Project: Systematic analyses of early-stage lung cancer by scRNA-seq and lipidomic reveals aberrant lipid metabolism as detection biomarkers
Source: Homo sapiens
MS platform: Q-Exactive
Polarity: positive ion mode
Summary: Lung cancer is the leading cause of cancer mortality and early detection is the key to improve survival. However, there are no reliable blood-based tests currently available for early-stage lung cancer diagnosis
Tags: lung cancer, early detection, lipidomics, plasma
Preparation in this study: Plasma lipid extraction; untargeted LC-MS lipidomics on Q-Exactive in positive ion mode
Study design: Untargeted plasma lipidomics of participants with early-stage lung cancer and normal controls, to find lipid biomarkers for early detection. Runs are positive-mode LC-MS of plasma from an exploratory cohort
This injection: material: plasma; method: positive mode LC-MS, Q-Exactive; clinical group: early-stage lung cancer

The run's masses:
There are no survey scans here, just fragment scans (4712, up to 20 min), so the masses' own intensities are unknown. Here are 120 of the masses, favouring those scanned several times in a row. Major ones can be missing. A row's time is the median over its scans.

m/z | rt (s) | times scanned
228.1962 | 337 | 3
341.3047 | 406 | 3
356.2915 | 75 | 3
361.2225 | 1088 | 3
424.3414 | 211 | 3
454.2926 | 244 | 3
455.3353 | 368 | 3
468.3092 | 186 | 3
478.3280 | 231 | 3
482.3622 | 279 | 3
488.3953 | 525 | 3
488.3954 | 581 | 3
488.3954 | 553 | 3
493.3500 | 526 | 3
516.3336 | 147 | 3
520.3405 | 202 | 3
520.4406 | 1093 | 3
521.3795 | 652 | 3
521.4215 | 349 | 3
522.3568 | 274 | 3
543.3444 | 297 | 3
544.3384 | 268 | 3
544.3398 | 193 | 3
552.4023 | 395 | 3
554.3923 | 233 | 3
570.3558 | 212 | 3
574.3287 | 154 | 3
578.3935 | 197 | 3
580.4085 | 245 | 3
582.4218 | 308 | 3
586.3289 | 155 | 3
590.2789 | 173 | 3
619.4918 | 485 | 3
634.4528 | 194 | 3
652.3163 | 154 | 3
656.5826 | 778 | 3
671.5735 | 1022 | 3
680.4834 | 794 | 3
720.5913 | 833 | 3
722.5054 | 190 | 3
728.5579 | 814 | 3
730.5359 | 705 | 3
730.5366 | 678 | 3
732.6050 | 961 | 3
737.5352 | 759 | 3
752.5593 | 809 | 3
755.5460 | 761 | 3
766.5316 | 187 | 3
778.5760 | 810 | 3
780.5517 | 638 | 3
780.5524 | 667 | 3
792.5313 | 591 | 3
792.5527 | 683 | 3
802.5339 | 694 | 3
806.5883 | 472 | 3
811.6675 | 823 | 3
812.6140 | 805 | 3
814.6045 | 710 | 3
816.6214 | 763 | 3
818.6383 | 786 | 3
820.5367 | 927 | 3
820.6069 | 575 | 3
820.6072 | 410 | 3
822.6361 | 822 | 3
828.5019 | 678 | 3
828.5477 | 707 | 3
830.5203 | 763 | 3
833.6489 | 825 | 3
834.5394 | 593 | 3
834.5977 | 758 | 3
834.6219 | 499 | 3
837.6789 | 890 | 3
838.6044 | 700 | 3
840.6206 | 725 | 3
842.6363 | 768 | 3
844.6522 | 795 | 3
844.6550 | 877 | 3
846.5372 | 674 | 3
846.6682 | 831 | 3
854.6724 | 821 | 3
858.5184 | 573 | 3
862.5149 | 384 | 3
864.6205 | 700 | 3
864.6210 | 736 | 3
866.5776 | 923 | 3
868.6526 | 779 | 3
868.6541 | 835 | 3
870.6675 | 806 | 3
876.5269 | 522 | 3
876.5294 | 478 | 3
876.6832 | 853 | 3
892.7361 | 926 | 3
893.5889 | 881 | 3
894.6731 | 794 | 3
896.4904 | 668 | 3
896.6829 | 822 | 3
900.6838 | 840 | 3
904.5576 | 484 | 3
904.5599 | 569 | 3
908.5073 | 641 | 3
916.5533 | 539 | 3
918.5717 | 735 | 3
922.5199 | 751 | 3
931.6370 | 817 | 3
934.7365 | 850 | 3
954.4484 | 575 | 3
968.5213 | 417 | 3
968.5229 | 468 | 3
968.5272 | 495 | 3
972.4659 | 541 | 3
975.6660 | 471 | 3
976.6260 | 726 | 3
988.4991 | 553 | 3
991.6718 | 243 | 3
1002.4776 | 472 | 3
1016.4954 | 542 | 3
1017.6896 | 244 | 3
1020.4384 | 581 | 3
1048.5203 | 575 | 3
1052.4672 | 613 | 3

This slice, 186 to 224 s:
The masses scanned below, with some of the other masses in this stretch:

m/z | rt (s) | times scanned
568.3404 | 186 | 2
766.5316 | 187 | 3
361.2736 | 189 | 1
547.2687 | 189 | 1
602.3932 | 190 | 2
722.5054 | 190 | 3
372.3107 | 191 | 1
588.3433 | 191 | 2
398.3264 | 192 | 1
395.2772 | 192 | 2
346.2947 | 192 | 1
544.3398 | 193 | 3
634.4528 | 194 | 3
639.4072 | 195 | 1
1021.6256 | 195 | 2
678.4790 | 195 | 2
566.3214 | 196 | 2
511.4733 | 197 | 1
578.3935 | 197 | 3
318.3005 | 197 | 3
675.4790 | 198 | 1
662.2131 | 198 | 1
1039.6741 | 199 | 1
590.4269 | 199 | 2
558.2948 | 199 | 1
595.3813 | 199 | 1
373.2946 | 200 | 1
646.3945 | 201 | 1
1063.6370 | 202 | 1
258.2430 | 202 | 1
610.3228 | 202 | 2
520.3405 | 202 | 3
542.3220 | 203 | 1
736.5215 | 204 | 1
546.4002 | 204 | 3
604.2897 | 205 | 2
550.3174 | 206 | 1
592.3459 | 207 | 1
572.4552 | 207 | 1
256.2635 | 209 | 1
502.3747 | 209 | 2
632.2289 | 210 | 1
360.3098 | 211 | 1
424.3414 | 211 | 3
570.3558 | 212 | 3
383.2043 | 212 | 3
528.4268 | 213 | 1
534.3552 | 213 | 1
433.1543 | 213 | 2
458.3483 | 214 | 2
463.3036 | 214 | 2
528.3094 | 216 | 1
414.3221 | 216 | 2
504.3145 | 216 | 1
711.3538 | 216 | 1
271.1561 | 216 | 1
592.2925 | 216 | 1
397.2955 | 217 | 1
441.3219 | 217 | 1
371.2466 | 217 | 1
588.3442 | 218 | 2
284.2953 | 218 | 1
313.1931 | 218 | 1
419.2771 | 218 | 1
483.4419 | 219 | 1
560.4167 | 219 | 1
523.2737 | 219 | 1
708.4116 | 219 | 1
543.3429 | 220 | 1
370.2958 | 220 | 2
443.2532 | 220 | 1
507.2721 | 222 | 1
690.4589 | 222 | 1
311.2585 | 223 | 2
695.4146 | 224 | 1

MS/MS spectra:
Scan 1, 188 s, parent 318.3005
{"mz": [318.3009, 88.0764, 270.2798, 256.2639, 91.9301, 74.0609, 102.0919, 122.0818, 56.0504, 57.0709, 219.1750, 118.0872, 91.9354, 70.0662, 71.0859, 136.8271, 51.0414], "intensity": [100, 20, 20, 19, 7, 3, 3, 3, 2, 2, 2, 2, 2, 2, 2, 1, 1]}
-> Composition C18H40NO3+; not identified further. Estimated probability 0.92. Class: Organonitrogen compounds.
Peak formulas, by exact mass: 56.0504 C3H6N+ | 57.0709 C4H9+ | 70.0662 C4H8N+ | 71.0859 C5H11+ | 74.0609 C3H8NO+ | 88.0764 C4H10NO+ | 102.0919 C5H12NO+ | 118.0872 C5H12NO2+ | 122.0818 C4H12NO3+ | 256.2639 C16H34NO+ | 270.2798 C17H36NO+ | 318.3009 C18H40NO3+ (precursor)
Possible structures for C18H40NO3 [M]+ (probability): CCCCCCCCCCCCCC[N+](O)(CCO)CCO (in silico), p=0.11 | other, p=0.89

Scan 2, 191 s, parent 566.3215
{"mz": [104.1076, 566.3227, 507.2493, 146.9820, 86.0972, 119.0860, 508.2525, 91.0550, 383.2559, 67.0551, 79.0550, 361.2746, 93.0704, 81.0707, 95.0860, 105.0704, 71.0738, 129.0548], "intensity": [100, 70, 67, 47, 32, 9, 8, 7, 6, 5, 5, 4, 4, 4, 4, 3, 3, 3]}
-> A weak lead: LPC 20:4, C28H50NO7P, [M+Na]+. Estimated probability 0.55.
Peak formulas, by exact mass: 67.0551 C5H7+ | 79.0550 C6H7+ | 86.0972 C5H12N+ | 91.0550 C7H7+ | 104.1076 C5H14NO+ | 119.0860 C9H11+ | 146.9820 C2H5NaO4P+ | 507.2493 C25H41NaO7P+ | 566.3227 C28H50NNaO7P+ (precursor)

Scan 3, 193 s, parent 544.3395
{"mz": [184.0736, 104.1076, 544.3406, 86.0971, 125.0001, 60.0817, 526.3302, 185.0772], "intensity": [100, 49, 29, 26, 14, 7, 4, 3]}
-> Elutes with scan 2, and the two masses fit one molecule, C28H50NO7P, as [M+Na]+ there and [M+H]+ here. LPC 20:4, C28H50NO7P, [M+H]+; lysophosphatidylcholine by its class-specific fragments.
Peak formulas, by exact mass: 60.0817 C3H10N+ | 86.0971 C5H12N+ | 104.1076 C5H14NO+ | 125.0001 C2H6O4P+ | 526.3302 C28H49NO6P+ | 544.3406 C28H51NO7P+ (precursor)

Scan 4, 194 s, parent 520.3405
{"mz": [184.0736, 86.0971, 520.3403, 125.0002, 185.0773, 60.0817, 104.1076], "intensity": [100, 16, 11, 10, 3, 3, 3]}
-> lysophosphatidylcholine; LPC 18:2; C26H50NO7P; [M+H]+.
Peak formulas, by exact mass: 86.0971 C5H12N+ | 125.0002 C2H6O4P+ | 520.3403 C26H51NO7P+ (precursor)

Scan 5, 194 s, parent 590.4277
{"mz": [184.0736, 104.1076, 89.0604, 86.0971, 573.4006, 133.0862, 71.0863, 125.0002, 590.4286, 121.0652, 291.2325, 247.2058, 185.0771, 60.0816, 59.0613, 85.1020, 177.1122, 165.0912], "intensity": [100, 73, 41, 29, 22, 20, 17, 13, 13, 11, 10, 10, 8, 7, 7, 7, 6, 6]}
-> Fragments with one fitting formula: 104.1076 C5H14NO+, 89.0604 C4H9O2+, 86.0971 C5H12N+, 85.1020 C6H13+, 71.0863 C5H11+, 60.0816 C3H10N+, 59.0613 C2H7N2+. Often a marker: 104.1076 (choline), 89.0604 (polyethylene glycol unit); isomers are possible.

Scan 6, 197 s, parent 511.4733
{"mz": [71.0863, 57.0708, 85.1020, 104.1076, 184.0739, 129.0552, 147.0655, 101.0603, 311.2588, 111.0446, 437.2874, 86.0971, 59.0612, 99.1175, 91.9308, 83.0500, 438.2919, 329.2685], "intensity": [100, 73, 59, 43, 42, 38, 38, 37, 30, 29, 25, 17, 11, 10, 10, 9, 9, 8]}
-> Fragments with one fitting formula: 104.1076 C5H14NO+, 99.1175 C7H15+, 86.0971 C5H12N+, 85.1020 C6H13+, 83.0500 C5H7O+, 71.0863 C5H11+, 59.0612 C2H7N2+, 57.0708 C4H9+. Often a marker: 104.1076 (choline); isomers are possible.

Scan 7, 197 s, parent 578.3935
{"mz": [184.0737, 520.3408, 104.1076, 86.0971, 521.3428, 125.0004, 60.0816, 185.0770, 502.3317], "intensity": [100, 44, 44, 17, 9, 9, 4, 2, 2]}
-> Fragments with one fitting formula: 104.1076 C5H14NO+, 86.0971 C5H12N+. Often a marker: 104.1076 (choline); isomers are possible.

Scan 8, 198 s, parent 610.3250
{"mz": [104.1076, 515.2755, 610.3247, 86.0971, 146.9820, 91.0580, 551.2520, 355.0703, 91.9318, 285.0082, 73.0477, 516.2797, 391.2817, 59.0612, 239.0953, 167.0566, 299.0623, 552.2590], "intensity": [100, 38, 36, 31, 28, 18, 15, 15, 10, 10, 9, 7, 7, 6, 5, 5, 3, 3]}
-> Losses from the precursor: C3H9N to 551.2520. Fragments with one fitting formula: 104.1076 C5H14NO+, 86.0971 C5H12N+, 59.0612 C2H7N2+. Often a marker: 104.1076 (choline); isomers are possible.

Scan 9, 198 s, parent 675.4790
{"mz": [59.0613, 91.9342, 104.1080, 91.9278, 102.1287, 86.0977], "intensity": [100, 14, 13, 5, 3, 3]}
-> Composition C35H67N2O10+; not identified further. Another ion of the same compound would help confirm this. Estimated probability 0.93.
Peak formulas, by exact mass: 59.0613 C2H7N2+ | 104.1080 C5H14NO+

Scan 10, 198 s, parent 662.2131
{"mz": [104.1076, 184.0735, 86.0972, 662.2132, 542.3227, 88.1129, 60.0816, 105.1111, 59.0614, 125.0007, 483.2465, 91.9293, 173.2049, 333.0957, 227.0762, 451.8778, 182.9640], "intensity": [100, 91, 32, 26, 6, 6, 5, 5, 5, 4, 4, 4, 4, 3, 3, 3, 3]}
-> Fragments with one fitting formula: 104.1076 C5H14NO+, 88.1129 C5H14N+, 86.0972 C5H12N+, 60.0816 C3H10N+. Often a marker: 104.1076 (choline); isomers are possible.

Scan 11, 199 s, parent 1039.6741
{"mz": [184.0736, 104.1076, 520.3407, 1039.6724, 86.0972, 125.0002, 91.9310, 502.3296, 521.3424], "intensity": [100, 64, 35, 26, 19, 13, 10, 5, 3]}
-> Comes out with scan 4, and together they fit one molecule, C26H50NO7P, as [M+H]+ there and [2M+H]+ here. The ion is then C52H101N2O14P2+.
Peak formulas, by exact mass: 86.0972 C5H12N+ | 104.1076 C5H14NO+ | 125.0002 C2H6O4P+ | 502.3296 C26H49NO6P+ | 1039.6724 C52H101N2O14P2+ (precursor)

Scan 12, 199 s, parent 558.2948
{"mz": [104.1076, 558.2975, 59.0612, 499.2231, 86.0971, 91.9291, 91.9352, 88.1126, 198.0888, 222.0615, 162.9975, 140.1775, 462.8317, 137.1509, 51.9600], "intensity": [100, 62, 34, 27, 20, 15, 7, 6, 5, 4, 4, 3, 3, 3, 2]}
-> Elutes with scan 4, and the two masses fit one molecule, C26H50NO7P, as [M+H]+ there and [M+K]+ here. That would make the ion C26H50KNO7P+.
Peak formulas, by exact mass: 86.0971 C5H12N+ | 88.1126 C5H14N+ | 104.1076 C5H14NO+ | 499.2231 C23H41KO7P+ | 558.2975 C26H50KNO7P+ (precursor)

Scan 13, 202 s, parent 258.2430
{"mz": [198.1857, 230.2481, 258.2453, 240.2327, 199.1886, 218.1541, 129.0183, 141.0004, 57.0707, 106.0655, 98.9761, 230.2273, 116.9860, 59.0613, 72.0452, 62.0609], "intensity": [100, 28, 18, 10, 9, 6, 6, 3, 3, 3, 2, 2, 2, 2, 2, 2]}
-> Likely formula C15H31NO2 ([M+H]+, ion C15H32NO2+). Estimated probability 0.96.
Peak formulas, by exact mass: 198.1857 C12H24NO+ | 230.2481 C14H32NO+ | 240.2327 C15H30NO+ | 258.2453 C15H32NO2+ (precursor)

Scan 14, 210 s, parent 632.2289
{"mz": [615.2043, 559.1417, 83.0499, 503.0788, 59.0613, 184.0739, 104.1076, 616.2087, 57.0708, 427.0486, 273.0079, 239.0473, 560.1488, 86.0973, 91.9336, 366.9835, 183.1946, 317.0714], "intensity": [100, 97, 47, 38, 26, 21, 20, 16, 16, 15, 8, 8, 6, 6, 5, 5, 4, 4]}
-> Candidate ion formulas, none certain: C27H36F2N3O12+ 0.14; C30H38N3O10S+ 0.12; C25H35N7NaO11+ 0.09. Losses from the precursor: NH3 to 615.2043. Fragments with one fitting formula: 104.1076 C5H14NO+, 86.0973 C5H12N+, 59.0613 C2H7N2+, 57.0708 C4H9+. Often a marker: 104.1076 (choline); isomers are possible.

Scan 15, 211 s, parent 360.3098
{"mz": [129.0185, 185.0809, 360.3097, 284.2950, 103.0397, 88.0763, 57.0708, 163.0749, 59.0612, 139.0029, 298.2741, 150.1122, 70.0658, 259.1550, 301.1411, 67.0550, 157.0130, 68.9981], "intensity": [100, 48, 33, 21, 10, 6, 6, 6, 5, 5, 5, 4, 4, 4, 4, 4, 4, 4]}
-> Best ion formula, uncertain: C20H42NO4+.

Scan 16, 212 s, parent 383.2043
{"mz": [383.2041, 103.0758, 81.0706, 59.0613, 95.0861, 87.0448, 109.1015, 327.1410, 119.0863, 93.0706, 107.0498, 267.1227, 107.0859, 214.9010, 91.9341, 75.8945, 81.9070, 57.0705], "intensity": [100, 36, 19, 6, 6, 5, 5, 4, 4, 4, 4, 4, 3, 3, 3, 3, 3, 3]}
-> Best ion formula, uncertain: C18H32NaO7+. The call may need more than this one scan. Estimated probability 0.56.
Peak formulas, by exact mass: 57.0705 C4H9+ | 81.0706 C6H9+ | 87.0448 C4H7O2+ | 93.0706 C7H9+ | 95.0861 C7H11+ | 103.0758 C5H11O2+ | 107.0498 C7H7O+ | 107.0859 C8H11+ | 109.1015 C8H13+ | 119.0863 C9H11+ | 267.1227 C12H20NaO5+ | 327.1410 C14H24NaO7+ | 383.2041 C18H32NaO7+ (precursor)
Possible structures for C18H32O7 [M+Na]+ (probability): Tributyl citrate, CCCCOC(=O)CC(O)(CC(=O)OCCCC)C(=O)OCCCC, p=0.32 | tris(2-methylpropyl) 2-hydroxypropane-1,2,3-tricarboxylate, CC(C)COC(=O)CC(O)(CC(=O)OCC(C)C)C(=O)OCC(C)C, p=0.05 | dibutyl 2-(1-butylperoxyethenyl)-2-hydroxybutanedioate, C=C(OOCCCC)C(O)(CC(=O)OCCCC)C(=O)OCCCC, p=0.05 | other, p=0.58

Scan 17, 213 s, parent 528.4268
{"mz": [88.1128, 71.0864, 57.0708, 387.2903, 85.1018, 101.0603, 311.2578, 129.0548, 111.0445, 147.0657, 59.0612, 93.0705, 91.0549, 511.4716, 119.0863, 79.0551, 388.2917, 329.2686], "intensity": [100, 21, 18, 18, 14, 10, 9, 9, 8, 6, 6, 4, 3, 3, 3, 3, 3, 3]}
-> Best ion formula, uncertain: C30H58NO6+. The call may need more than this one scan. Estimated probability 0.61.
Peak formulas, by exact mass: 57.0708 C4H9+ | 71.0864 C5H11+ | 85.1018 C6H13+ | 93.0705 C7H9+ | 101.0603 C5H9O2+ | 111.0445 C6H7O2+ | 129.0548 C6H9O3+ | 147.0657 C6H11O4+ | 311.2578 C19H35O3+

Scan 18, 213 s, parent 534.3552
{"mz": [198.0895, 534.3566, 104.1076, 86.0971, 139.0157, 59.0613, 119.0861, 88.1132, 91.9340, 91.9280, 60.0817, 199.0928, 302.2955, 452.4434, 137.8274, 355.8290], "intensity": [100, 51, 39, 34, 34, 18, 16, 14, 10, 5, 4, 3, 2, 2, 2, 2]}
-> Best ion formula, uncertain: C27H53NO7P+. Estimated probability 0.61.
Peak formulas, by exact mass: 60.0817 C3H10N+ | 86.0971 C5H12N+ | 88.1132 C5H14N+ | 104.1076 C5H14NO+ | 119.0861 C9H11+ | 139.0157 C3H8O4P+ | 198.0895 C6H17NO4P+ | 534.3566 C27H53NO7P+ (precursor)
Possible structures for C27H53NO7P [M]+ (probability): CCCCCC=CCC=CCCCCCCCC(=O)OCC(O)COP(=O)(OC)OCC[N+](C)(C)C (in silico), p=0.10 | CCCCCC=CCC=CCCCCCCCC(=O)OC(CO)COP(=O)(OC)OCC[N+](C)(C)C (in silico), p=0.03 | other, p=0.87

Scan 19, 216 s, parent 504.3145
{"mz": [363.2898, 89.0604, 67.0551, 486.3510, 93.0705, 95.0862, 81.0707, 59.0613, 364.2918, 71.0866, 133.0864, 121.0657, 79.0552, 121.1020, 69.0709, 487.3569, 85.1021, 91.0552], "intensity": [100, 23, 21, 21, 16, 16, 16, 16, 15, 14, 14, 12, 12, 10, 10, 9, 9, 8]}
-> Fragments with one fitting formula: 121.1020 C9H13+, 95.0862 C7H11+, 93.0705 C7H9+, 91.0552 C7H7+, 89.0604 C4H9O2+, 85.1021 C6H13+, 81.0707 C6H9+, 79.0552 C6H7+, 71.0866 C5H11+, 69.0709 C5H9+, 67.0551 C5H7+, 59.0613 C2H7N2+. Often a marker: 89.0604 (polyethylene glycol unit); isomers are possible.

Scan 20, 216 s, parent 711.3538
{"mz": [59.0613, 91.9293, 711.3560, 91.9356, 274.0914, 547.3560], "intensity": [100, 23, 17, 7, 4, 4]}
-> Best ion formula, uncertain: C35H57N2O9P2+. Another ion of the same compound would help confirm this. Estimated probability 0.59.
Peak formulas, by exact mass: 59.0613 C2H7N2+ | 711.3560 C35H57N2O9P2+ (precursor)

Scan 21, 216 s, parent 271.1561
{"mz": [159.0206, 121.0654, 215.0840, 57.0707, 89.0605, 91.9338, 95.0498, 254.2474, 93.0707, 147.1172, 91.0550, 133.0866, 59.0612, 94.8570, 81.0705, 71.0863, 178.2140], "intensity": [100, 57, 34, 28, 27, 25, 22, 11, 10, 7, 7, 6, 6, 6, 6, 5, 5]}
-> Composition C14H23O5+; not identified further. Much of the strong signal is not assigned to this ion.

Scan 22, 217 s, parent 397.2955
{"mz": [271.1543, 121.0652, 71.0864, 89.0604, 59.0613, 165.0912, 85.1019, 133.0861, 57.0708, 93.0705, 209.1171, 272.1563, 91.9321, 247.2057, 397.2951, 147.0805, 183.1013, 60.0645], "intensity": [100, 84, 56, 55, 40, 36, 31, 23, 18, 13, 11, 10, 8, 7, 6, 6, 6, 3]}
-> Likely formula C23H40O5 ([M+H]+, ion C23H41O5+). Estimated probability 0.99. Class: Phenol ethers.
Peak formulas, by exact mass: 57.0708 C4H9+ | 71.0864 C5H11+ | 85.1019 C6H13+ | 93.0705 C7H9+ | 121.0652 C8H9O+ | 147.0805 C10H11O+ | 165.0912 C10H13O2+ | 183.1013 C10H15O3+ | 209.1171 C12H17O3+ | 247.2057 C17H27O+ | 271.1543 C14H23O5+ | 397.2951 C23H41O5+ (precursor)
Possible structures for C23H40O5 [M+H]+ (probability): CCCCCCC(C)(C)c1ccc(OCCOCCOCCOCCO)cc1, p=0.08 | nonoxynol 4, CCCCCCCCCc1ccc(OCCOCCOCCOCCO)cc1, p=0.07 | other, p=0.85

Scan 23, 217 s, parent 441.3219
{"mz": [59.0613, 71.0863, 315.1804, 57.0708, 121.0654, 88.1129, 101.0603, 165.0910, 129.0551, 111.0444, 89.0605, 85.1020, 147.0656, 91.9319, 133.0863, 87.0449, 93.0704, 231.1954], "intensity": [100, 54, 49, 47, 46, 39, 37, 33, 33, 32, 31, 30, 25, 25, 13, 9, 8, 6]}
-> Composition C25H45O6+; not identified further. Estimated probability 0.99. Class: Benzene and substituted derivatives.
Peak formulas, by exact mass: 57.0708 C4H9+ | 71.0863 C5H11+ | 85.1020 C6H13+ | 87.0449 C4H7O2+ | 93.0704 C7H9+ | 101.0603 C5H9O2+ | 111.0444 C6H7O2+ | 121.0654 C8H9O+ | 129.0551 C6H9O3+ | 147.0656 C6H11O4+ | 165.0910 C10H13O2+ | 231.1954 C13H27O3+ | 315.1804 C16H27O6+

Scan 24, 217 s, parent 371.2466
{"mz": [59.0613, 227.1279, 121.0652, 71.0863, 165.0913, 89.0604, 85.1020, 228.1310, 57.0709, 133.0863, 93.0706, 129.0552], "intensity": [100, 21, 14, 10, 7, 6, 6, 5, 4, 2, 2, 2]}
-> Fragments with one fitting formula: 89.0604 C4H9O2+, 85.1020 C6H13+, 71.0863 C5H11+, 59.0613 C2H7N2+.

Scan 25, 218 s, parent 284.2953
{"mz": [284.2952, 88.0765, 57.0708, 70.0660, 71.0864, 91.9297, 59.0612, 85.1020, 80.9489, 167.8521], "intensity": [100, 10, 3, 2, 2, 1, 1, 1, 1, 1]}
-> Likely formula C18H37NO ([M+H]+, ion C18H38NO+). Estimated probability 0.88.
Peak formulas, by exact mass: 57.0708 C4H9+ | 70.0660 C4H8N+ | 71.0864 C5H11+ | 85.1020 C6H13+ | 88.0765 C4H10NO+ | 284.2952 C18H38NO+ (precursor)
Possible structures for C18H37NO [M+H]+ (probability): 4-tetradecylmorpholine, CCCCCCCCCCCCCCN1CCOCC1, p=0.43 | other, p=0.57

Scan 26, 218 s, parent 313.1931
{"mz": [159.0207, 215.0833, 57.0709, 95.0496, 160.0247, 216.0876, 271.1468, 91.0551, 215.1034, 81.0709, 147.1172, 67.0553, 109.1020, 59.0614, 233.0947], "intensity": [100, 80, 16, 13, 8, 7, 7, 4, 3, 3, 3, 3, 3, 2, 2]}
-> Likely formula C17H29O3P ([M+H]+, ion C17H30O3P+). Estimated probability 0.89. Class: Benzene and substituted derivatives.
Peak formulas, by exact mass: 57.0709 C4H9+ | 159.0207 C6H8O3P+ | 215.0833 C10H16O3P+ | 271.1468 C14H24O3P+

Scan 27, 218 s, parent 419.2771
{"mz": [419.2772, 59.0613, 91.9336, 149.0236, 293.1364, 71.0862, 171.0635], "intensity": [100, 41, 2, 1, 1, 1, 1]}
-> Comes out with scan 22, and together they fit one molecule, C23H40O5, as [M+H]+ there and [M+Na]+ here. That would make the ion C23H40NaO5+.

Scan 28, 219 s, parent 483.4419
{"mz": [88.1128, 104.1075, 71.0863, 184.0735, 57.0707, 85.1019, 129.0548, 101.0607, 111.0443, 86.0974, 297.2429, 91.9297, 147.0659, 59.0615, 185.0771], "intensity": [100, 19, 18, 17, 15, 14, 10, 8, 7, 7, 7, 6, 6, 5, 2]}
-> Composition C30H59O4+; not identified further. A better scan would help confirm this. Much of the strong signal is not assigned to this ion.

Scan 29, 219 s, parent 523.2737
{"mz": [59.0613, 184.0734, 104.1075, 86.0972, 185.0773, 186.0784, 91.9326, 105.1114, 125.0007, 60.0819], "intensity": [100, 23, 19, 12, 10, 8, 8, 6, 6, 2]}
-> Fragments with one fitting formula: 104.1075 C5H14NO+, 86.0972 C5H12N+, 59.0613 C2H7N2+. Often a marker: 104.1075 (choline); isomers are possible.

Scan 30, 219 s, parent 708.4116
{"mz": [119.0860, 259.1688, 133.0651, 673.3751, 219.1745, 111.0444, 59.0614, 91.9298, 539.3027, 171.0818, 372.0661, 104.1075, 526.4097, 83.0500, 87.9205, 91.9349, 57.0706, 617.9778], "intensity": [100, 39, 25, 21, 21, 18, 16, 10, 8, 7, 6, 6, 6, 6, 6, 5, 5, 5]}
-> Candidate ion formulas, none certain: C41H58NO9+ 0.12. Losses from the precursor: H2O + NH3 to 673.3751. Fragments with one fitting formula: 119.0860 C9H11+, 104.1075 C5H14NO+, 83.0500 C5H7O+, 59.0614 C2H7N2+, 57.0706 C4H9+.

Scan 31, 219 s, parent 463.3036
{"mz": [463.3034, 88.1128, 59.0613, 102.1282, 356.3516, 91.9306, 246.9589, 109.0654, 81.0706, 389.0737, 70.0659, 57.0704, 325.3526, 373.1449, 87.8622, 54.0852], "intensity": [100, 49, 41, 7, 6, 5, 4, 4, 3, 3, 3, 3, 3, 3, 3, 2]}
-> Composition C25H44NaO6+; not identified further. Another ion of the same compound would help confirm this.

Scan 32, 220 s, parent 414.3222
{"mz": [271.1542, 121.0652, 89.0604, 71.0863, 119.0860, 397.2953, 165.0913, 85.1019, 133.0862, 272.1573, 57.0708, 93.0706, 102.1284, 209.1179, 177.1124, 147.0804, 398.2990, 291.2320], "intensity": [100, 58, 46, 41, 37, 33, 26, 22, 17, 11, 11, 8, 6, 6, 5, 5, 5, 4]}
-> Elutes with scan 22, and together they fit one molecule, C23H40O5, as [M+H]+ there and [M+NH4]+ here. That would make the ion C23H44NO5+.
Peak formulas, by exact mass: 57.0708 C4H9+ | 71.0863 C5H11+ | 85.1019 C6H13+ | 93.0706 C7H9+ | 119.0860 C9H11+ | 121.0652 C8H9O+ | 147.0804 C10H11O+ | 165.0913 C10H13O2+ | 209.1179 C12H17O3+ | 271.1542 C14H23O5+ | 397.2953 C23H41O5+

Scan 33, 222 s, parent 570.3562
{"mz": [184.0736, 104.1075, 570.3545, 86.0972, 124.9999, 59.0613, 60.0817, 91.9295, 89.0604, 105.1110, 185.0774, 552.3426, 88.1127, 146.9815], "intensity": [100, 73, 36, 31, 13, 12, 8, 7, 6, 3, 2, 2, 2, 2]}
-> Composition C30H53NO7P+; not identified further. Estimated probability 1.00. Class: Glycerophospholipids.
Peak formulas, by exact mass: 60.0817 C3H10N+ | 86.0972 C5H12N+ | 104.1075 C5H14NO+ | 124.9999 C2H6O4P+ | 570.3545 C30H53NO7P+ (precursor)

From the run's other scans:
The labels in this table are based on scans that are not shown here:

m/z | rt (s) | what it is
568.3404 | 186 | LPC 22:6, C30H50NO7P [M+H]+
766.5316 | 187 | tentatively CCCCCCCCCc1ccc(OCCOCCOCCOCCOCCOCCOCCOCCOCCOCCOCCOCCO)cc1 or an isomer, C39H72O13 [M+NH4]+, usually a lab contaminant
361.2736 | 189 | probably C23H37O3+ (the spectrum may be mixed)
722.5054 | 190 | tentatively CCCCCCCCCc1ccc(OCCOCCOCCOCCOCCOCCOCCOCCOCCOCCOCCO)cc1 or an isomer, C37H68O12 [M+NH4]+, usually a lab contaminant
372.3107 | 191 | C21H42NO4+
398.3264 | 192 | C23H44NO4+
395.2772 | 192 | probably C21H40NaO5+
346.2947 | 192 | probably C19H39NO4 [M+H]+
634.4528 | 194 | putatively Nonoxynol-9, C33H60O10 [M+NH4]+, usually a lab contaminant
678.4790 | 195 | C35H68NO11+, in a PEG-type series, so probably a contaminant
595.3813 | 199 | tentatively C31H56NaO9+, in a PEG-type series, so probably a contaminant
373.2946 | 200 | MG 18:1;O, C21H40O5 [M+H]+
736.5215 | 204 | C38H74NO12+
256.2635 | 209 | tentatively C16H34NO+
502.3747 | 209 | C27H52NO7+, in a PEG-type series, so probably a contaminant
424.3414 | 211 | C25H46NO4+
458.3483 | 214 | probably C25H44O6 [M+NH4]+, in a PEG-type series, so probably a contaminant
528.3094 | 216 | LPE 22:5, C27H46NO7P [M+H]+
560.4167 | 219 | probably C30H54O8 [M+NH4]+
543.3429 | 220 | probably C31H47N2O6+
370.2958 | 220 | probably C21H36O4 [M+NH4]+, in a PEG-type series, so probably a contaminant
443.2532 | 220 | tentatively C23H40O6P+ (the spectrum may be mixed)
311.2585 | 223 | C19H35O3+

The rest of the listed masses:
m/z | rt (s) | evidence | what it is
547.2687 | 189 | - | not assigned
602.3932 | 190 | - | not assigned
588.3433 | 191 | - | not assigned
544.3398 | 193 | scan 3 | LPC 20:4, C28H50NO7P [M+H]+
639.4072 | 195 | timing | probably [M+Na]+ of the molecule that gives 634.4528 (putatively Nonoxynol-9), usually a lab contaminant
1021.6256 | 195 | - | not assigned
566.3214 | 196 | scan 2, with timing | probably [M+Na]+ of the molecule that gives 544.3398 (LPC 20:4)
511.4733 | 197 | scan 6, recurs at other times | not assigned (perhaps background, or a peak's tail)
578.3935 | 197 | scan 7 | not assigned
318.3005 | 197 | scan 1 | C18H40NO3+
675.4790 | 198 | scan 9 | probably C35H67N2O10+
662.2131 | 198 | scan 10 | not assigned
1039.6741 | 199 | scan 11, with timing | probably [2M+H]+ of the molecule that gives 520.3405 (LPC 18:2)
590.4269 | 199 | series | probably an ethoxylated polymer, in a series with steps of C2H4O
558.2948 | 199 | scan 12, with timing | probably [M+K]+ of the molecule that gives 520.3405 (LPC 18:2)
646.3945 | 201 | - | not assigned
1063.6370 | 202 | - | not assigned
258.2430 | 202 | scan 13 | probably C15H31NO2 [M+H]+
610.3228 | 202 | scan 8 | not assigned
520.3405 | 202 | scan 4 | LPC 18:2, C26H50NO7P [M+H]+
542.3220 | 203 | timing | probably [M+Na]+ of the molecule that gives 520.3405 (LPC 18:2)
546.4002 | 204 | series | probably an ethoxylated polymer, in a series with steps of C2H4O
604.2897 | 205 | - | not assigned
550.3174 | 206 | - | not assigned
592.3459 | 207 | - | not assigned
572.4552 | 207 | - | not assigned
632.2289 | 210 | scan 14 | not assigned
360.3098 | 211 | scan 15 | tentatively C20H42NO4+
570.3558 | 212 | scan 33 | C30H53NO7P+
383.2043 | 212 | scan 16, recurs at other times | tentatively C18H32NaO7+ (perhaps background, or a peak's tail)
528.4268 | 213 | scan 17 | tentatively C30H58NO6+
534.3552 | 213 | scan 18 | tentatively C27H53NO7P+
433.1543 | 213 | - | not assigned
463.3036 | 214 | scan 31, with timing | probably [M+Na]+ of the molecule that gives 458.3483 (C25H44O6), in a PEG-type series, so probably a contaminant
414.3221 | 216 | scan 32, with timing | probably [M+NH4]+ of the molecule that gives 397.2955 (C23H40O5)
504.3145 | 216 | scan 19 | not assigned
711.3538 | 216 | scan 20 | tentatively C35H57N2O9P2+
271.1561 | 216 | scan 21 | probably C14H23O5+ (the spectrum may be mixed)
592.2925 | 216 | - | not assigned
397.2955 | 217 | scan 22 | probably C23H40O5 [M+H]+
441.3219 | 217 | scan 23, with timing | probably [M+H]+ of the molecule that gives 458.3483 (C25H44O6), in a PEG-type series, so probably a contaminant
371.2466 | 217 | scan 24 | not assigned
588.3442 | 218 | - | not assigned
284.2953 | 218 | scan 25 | probably C18H37NO [M+H]+
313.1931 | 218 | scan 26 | probably C17H29O3P [M+H]+
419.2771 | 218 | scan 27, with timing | probably [M+Na]+ of the molecule that gives 397.2955 (C23H40O5)
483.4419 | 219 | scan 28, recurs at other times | probably C30H59O4+ (the spectrum may be mixed) (perhaps background, or a peak's tail)
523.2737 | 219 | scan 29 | not assigned
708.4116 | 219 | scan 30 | not assigned
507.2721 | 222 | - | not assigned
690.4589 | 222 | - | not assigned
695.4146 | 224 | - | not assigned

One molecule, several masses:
- At 193 s, 2 masses probably come from one molecule, LPC 20:4 (C28H50NO7P): 544.3398 [M+H]+ and 566.3214 [M+Na]+.
- At 194 s, 2 masses probably come from one molecule, putatively Nonoxynol-9 (C33H60O10), usually a lab contaminant: 634.4528 [M+NH4]+ and 639.4072 [M+Na]+.
- At 202 s, 4 masses probably come from one molecule, LPC 18:2 (C26H50NO7P): 520.3405 [M+H]+, 542.3220 [M+Na]+, 558.2948 [M+K]+ and 1039.6741 [2M+H]+.
- At 214 s, 3 masses probably come from one molecule, C25H44O6, in a PEG-type series, so probably a contaminant: 458.3483 [M+NH4]+, 441.3219 [M+H]+ and 463.3036 [M+Na]+.
- At 217 s, 3 masses probably come from one molecule, C23H40O5: 397.2955 [M+H]+, 419.2771 [M+Na]+ and 414.3221 [M+NH4]+.